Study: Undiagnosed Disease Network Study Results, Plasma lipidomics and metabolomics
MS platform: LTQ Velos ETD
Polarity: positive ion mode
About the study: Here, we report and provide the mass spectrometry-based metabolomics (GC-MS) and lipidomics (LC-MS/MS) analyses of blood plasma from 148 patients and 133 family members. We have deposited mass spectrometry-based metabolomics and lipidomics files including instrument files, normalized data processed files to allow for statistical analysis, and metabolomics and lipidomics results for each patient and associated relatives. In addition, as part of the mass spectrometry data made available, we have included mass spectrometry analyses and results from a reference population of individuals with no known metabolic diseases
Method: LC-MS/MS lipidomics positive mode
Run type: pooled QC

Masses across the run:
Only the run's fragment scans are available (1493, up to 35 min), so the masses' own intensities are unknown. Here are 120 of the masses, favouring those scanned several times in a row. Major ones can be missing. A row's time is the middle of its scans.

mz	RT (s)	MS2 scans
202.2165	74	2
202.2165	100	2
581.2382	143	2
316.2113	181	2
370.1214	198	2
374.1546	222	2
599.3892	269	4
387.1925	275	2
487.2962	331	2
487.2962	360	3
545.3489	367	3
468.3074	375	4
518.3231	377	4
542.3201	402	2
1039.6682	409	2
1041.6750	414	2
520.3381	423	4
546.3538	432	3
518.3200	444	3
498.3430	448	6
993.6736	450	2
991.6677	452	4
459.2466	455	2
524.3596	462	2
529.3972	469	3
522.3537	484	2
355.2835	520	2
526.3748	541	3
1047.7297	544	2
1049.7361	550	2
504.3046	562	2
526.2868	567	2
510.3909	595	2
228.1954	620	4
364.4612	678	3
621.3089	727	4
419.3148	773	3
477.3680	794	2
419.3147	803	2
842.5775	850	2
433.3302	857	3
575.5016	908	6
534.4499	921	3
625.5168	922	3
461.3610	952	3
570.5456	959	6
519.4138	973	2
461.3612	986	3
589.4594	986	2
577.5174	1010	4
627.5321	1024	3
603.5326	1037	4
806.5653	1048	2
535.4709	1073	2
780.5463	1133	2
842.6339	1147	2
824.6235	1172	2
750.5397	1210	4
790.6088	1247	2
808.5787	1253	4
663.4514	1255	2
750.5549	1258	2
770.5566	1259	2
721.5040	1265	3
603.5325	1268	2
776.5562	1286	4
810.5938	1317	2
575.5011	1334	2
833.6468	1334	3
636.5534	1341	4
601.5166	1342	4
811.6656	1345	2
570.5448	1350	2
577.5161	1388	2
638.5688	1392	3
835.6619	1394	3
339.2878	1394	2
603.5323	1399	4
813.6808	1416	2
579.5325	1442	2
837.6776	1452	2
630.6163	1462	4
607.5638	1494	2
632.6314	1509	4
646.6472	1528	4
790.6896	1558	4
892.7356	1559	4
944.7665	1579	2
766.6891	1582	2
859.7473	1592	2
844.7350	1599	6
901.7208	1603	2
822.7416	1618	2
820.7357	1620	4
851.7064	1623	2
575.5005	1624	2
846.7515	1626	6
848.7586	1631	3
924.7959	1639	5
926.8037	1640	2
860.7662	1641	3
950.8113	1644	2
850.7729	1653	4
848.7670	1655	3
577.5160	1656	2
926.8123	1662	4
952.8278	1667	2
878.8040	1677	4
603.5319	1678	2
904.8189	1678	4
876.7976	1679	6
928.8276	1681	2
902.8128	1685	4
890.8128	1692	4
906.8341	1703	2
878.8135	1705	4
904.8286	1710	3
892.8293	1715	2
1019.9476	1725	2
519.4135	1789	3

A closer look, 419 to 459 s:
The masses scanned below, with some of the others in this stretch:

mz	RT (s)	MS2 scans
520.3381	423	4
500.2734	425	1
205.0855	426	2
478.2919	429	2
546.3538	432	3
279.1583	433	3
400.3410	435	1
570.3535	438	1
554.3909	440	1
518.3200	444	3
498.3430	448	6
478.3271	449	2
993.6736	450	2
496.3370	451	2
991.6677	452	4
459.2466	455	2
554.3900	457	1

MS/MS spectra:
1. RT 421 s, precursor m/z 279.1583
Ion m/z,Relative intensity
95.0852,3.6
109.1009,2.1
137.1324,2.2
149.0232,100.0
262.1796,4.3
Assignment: Tentatively Dibutyl phthalate, CCCCOC(=O)c1ccccc1C(=O)OCCCC or a related isomer (C16H22O4, [M+H]+). Confidence 0.52. Likely class: Benzene and substituted derivatives.
Peak formulas, by exact mass:
  m/z 149.0232 C8H5O3+ loss of C8H18O

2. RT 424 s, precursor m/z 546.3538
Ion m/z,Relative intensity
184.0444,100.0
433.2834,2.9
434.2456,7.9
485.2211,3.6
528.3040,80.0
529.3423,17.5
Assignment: The ion is C28H53NO7P+. A better scan would help confirm this.

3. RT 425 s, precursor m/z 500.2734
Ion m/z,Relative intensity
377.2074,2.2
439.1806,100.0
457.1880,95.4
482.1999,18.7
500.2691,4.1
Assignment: The ion is C23H44NNaO7P+. A better scan would help confirm this. Some main peaks are unassigned, so the spectrum may be mixed.

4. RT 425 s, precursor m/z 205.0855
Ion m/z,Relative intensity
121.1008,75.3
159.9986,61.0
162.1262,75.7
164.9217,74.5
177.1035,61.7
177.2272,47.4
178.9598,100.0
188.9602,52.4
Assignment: Ion formula probably C12H13O3+. A better scan would help confirm this.

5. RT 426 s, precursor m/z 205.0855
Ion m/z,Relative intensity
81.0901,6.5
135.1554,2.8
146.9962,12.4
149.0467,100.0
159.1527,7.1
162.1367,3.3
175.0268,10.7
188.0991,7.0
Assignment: Ion formula probably C12H13O3+. A better scan would help confirm this. Some main peaks are unassigned, so the spectrum may be mixed.

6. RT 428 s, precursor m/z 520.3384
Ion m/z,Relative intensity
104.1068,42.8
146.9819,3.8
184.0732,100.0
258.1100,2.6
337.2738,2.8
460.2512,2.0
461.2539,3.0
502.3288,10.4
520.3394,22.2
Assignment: Likely formula C26H50NO7P ([M+H]+, ion C26H51NO7P+). Confidence 0.97. Likely class: Glycerophospholipids.
Peak formulas, by exact mass:
  m/z 104.1068 C5H14NO+
  m/z 184.0732 C5H15NO4P+
  m/z 502.3288 C26H49NO6P+ loss of H2O
  m/z 520.3394 C26H51NO7P+ precursor

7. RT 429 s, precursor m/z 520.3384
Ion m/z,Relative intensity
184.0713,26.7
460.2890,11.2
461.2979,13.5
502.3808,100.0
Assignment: Ion formula probably C26H51NO7P+. Some main peaks are unassigned, so the spectrum may be mixed.

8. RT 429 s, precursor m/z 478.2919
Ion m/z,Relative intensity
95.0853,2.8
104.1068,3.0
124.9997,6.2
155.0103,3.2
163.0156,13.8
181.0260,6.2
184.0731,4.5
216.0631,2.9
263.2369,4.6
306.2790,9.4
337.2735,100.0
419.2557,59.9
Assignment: LPE 18:2, C23H44NO7P, [M+H]+; lysophosphatidylethanolamine by its class-specific fragments.
Peak formulas, by exact mass:
  m/z 163.0156 C5H8O4P+
  m/z 181.0260 C5H10O5P+
  m/z 263.2369 C18H31O+
  m/z 306.2790 C20H36NO+ loss of C3H9O6P
  m/z 337.2735 C21H37O3+ loss of C2H8NO4P
  m/z 419.2557 C21H40O6P+ loss of C2H5NO

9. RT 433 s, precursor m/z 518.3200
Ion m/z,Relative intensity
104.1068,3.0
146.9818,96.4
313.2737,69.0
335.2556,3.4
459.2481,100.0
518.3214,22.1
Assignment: A weak lead: LPC 16:0, C24H50NO7P, [M+Na]+. Confidence 0.64.
Peak formulas, by exact mass:
  m/z 146.9818 C2H5NaO4P+
  m/z 313.2737 C19H37O3+
  m/z 459.2481 C21H41NaO7P+ loss of C3H9N
  m/z 518.3214 C24H50NNaO7P+ precursor

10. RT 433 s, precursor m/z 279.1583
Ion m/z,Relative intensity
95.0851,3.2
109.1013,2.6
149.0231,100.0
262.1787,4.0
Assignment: Tentatively Dibutyl phthalate, CCCCOC(=O)c1ccccc1C(=O)OCCCC or a related isomer (C16H22O4, [M+H]+). Confidence 0.52. Likely class: Benzene and substituted derivatives.
Peak formulas, by exact mass:
  m/z 149.0231 C8H5O3+ loss of C8H18O

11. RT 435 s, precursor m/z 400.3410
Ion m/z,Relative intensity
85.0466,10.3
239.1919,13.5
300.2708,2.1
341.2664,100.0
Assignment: The ion is C23H46NO4+.

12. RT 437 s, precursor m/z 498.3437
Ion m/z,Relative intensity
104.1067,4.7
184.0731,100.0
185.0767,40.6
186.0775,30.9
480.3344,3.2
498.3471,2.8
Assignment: Ion formula probably C24H51NO7P+. The selected precursor is its M+2 isotope peak. Confidence 0.85.

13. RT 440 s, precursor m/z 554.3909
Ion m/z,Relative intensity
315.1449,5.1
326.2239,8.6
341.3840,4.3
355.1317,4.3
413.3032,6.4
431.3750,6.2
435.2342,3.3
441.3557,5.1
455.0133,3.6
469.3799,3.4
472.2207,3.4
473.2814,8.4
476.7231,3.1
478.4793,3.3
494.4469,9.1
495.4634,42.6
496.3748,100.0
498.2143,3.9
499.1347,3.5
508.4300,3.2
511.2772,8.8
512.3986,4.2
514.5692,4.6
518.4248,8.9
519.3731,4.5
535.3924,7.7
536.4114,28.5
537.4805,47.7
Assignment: Ion formula probably C26H57N3O7P+. A better scan would help confirm this.

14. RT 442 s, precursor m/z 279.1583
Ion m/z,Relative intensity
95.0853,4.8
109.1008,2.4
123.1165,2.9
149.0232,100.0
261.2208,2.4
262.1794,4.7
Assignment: Tentatively Dibutyl phthalate, CCCCOC(=O)c1ccccc1C(=O)OCCCC or a related isomer (C16H22O4, [M+H]+). Confidence 0.51. Likely class: Benzene and substituted derivatives.
Peak formulas, by exact mass:
  m/z 95.0853 C7H11+ loss of C9H12O4
  m/z 149.0232 C8H5O3+ loss of C8H18O

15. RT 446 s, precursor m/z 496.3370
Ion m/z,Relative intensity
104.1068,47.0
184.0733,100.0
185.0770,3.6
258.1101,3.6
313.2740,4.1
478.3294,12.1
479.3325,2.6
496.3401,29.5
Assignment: Level 3: LPC 16:0 | C24H50NO7P | [M+H]+. Branching and the place of the chain on the backbone are not determined.
Peak formulas, by exact mass:
  m/z 104.1068 C5H14NO+
  m/z 184.0733 C5H15NO4P+
  m/z 313.2740 C19H37O3+ loss of C5H14NO4P
  m/z 478.3294 C24H49NO6P+ loss of H2O
  m/z 496.3401 C24H51NO7P+ precursor

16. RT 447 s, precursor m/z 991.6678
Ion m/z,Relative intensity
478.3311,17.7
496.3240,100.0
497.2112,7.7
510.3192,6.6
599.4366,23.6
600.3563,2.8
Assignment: Appears at about the same time as scan 15, and the two masses fit one molecule, C24H50NO7P, as [M+H]+ there and [2M+H]+ here. So this ion is probably C48H101N2O14P2+.

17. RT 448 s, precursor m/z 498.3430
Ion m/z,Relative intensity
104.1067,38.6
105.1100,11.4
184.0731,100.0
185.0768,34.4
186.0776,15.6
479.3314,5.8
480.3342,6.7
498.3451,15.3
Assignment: Ion formula probably C24H51NO7P+. The selected precursor is its M+2 isotope peak. Confidence 0.61.

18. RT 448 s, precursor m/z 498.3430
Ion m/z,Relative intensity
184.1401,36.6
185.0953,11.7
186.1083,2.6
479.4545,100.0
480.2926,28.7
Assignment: Ion formula probably C27H48NO7+. A better scan would help confirm this. Some main peaks are unassigned, so the spectrum may be mixed.

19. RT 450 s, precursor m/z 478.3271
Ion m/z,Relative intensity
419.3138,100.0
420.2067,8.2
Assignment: A weak lead: LPC O-16:2, C24H48NO6P, [M+H]+. A better scan would help confirm this. Confidence 0.68.

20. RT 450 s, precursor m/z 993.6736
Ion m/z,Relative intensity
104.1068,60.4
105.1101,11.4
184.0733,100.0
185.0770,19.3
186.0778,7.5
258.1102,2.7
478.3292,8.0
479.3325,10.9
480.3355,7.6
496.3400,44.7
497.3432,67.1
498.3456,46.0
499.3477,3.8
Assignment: Ion formula probably C48H101N2O14P2+. The selected precursor is its M+2 isotope peak. Confidence 0.55.

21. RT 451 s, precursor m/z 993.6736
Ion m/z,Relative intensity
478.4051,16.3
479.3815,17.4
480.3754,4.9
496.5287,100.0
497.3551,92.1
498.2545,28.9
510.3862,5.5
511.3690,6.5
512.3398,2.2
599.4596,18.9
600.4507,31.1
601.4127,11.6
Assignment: Ion formula probably C48H101N2O14P2+. The selected precursor is its M+2 isotope peak. Confidence 0.71.

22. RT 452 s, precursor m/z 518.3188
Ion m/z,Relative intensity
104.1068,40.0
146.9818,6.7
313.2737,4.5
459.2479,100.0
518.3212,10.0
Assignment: Likely the lipid LPC 16:0 (C24H50NO7P, [M+Na]+). Confidence 0.73.
Peak formulas, by exact mass:
  m/z 104.1068 C5H14NO+
  m/z 146.9818 C2H5NaO4P+
  m/z 313.2737 C19H37O3+
  m/z 459.2479 C21H41NaO7P+ loss of C3H9N
  m/z 518.3212 C24H50NNaO7P+ precursor

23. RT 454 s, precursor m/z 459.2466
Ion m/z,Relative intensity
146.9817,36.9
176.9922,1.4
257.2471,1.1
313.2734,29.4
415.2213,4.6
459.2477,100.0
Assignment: Tentatively C=COP(=O)(O)OCC(O)COC(=O)CCCCCCCCCCCCCCC or a related isomer (C21H41O7P, [M+Na]+). Confidence 0.51. Likely class: Glycerophospholipids.
Chance of each structure for C21H41O7P [M+Na]+:
  C=COP(=O)(O)OCC(O)COC(=O)CCCCCCCCCCCCCCC 25%
  CCCCCCCCCCCCCCCC(=O)OCC(O)COP1(=O)OCCO1 (in silico) 10%
  not listed 65%
Peak formulas, by exact mass:
  m/z 146.9817 C2H5NaO4P+
  m/z 313.2734 C19H37O3+ loss of C2H4NaO4P
  m/z 415.2213 C19H37NaO6P+ loss of C2H4O
  m/z 459.2477 C21H41NaO7P+ precursor

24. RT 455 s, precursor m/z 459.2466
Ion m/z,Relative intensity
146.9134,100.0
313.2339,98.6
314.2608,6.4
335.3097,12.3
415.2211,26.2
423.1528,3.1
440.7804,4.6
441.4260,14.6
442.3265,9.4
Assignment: Ion formula probably C21H41NaO7P+. A better scan would help confirm this.

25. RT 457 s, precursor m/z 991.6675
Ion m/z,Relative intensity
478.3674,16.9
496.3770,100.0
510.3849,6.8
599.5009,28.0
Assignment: Elutes with scan 15, and the two masses fit one molecule, C24H50NO7P, as [M+H]+ there and [2M+H]+ here. That would make the ion C48H101N2O14P2+.

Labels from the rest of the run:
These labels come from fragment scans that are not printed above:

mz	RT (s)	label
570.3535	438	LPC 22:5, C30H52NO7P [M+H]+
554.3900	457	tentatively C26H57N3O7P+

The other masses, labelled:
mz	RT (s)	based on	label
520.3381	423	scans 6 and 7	probably C26H50NO7P [M+H]+
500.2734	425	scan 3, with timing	probably [M+Na]+ of the molecule that gives 478.2919 (LPE 18:2)
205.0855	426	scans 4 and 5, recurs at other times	tentatively C12H13O3+ (perhaps background, or a peak's tail)
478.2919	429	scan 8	LPE 18:2, C23H44NO7P [M+H]+
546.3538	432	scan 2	probably C28H53NO7P+
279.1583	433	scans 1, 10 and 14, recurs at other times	tentatively Dibutyl phthalate or an isomer, C16H22O4 [M+H]+, usually a lab contaminant (perhaps background, or a peak's tail)
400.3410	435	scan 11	probably C23H46NO4+
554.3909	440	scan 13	tentatively C26H57N3O7P+
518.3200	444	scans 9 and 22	likely LPC 16:0, C24H50NO7P [M+Na]+
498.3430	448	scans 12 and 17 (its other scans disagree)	perhaps an isotope peak of C24H51NO7P+
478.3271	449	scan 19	tentatively LPC O-16:2, C24H48NO6P [M+H]+
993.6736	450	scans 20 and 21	perhaps an isotope peak of C48H101N2O14P2+
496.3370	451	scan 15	LPC 16:0, C24H50NO7P [M+H]+
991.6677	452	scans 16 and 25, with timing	probably [2M+H]+ of the molecule that gives 496.3370 (LPC 16:0)
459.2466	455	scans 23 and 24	tentatively C=COP(=O)(O)OCC(O)COC(=O)CCCCCCCCCCCCCCC or an isomer, C21H41O7P [M+Na]+

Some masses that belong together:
- At 429 s, 2 masses probably come from one molecule, LPE 18:2 (C23H44NO7P): 478.2919 [M+H]+ and 500.2734 [M+Na]+.
- At 451 s, 2 masses probably come from one molecule, LPC 16:0 (C24H50NO7P): 496.3370 [M+H]+ and 991.6677 [2M+H]+.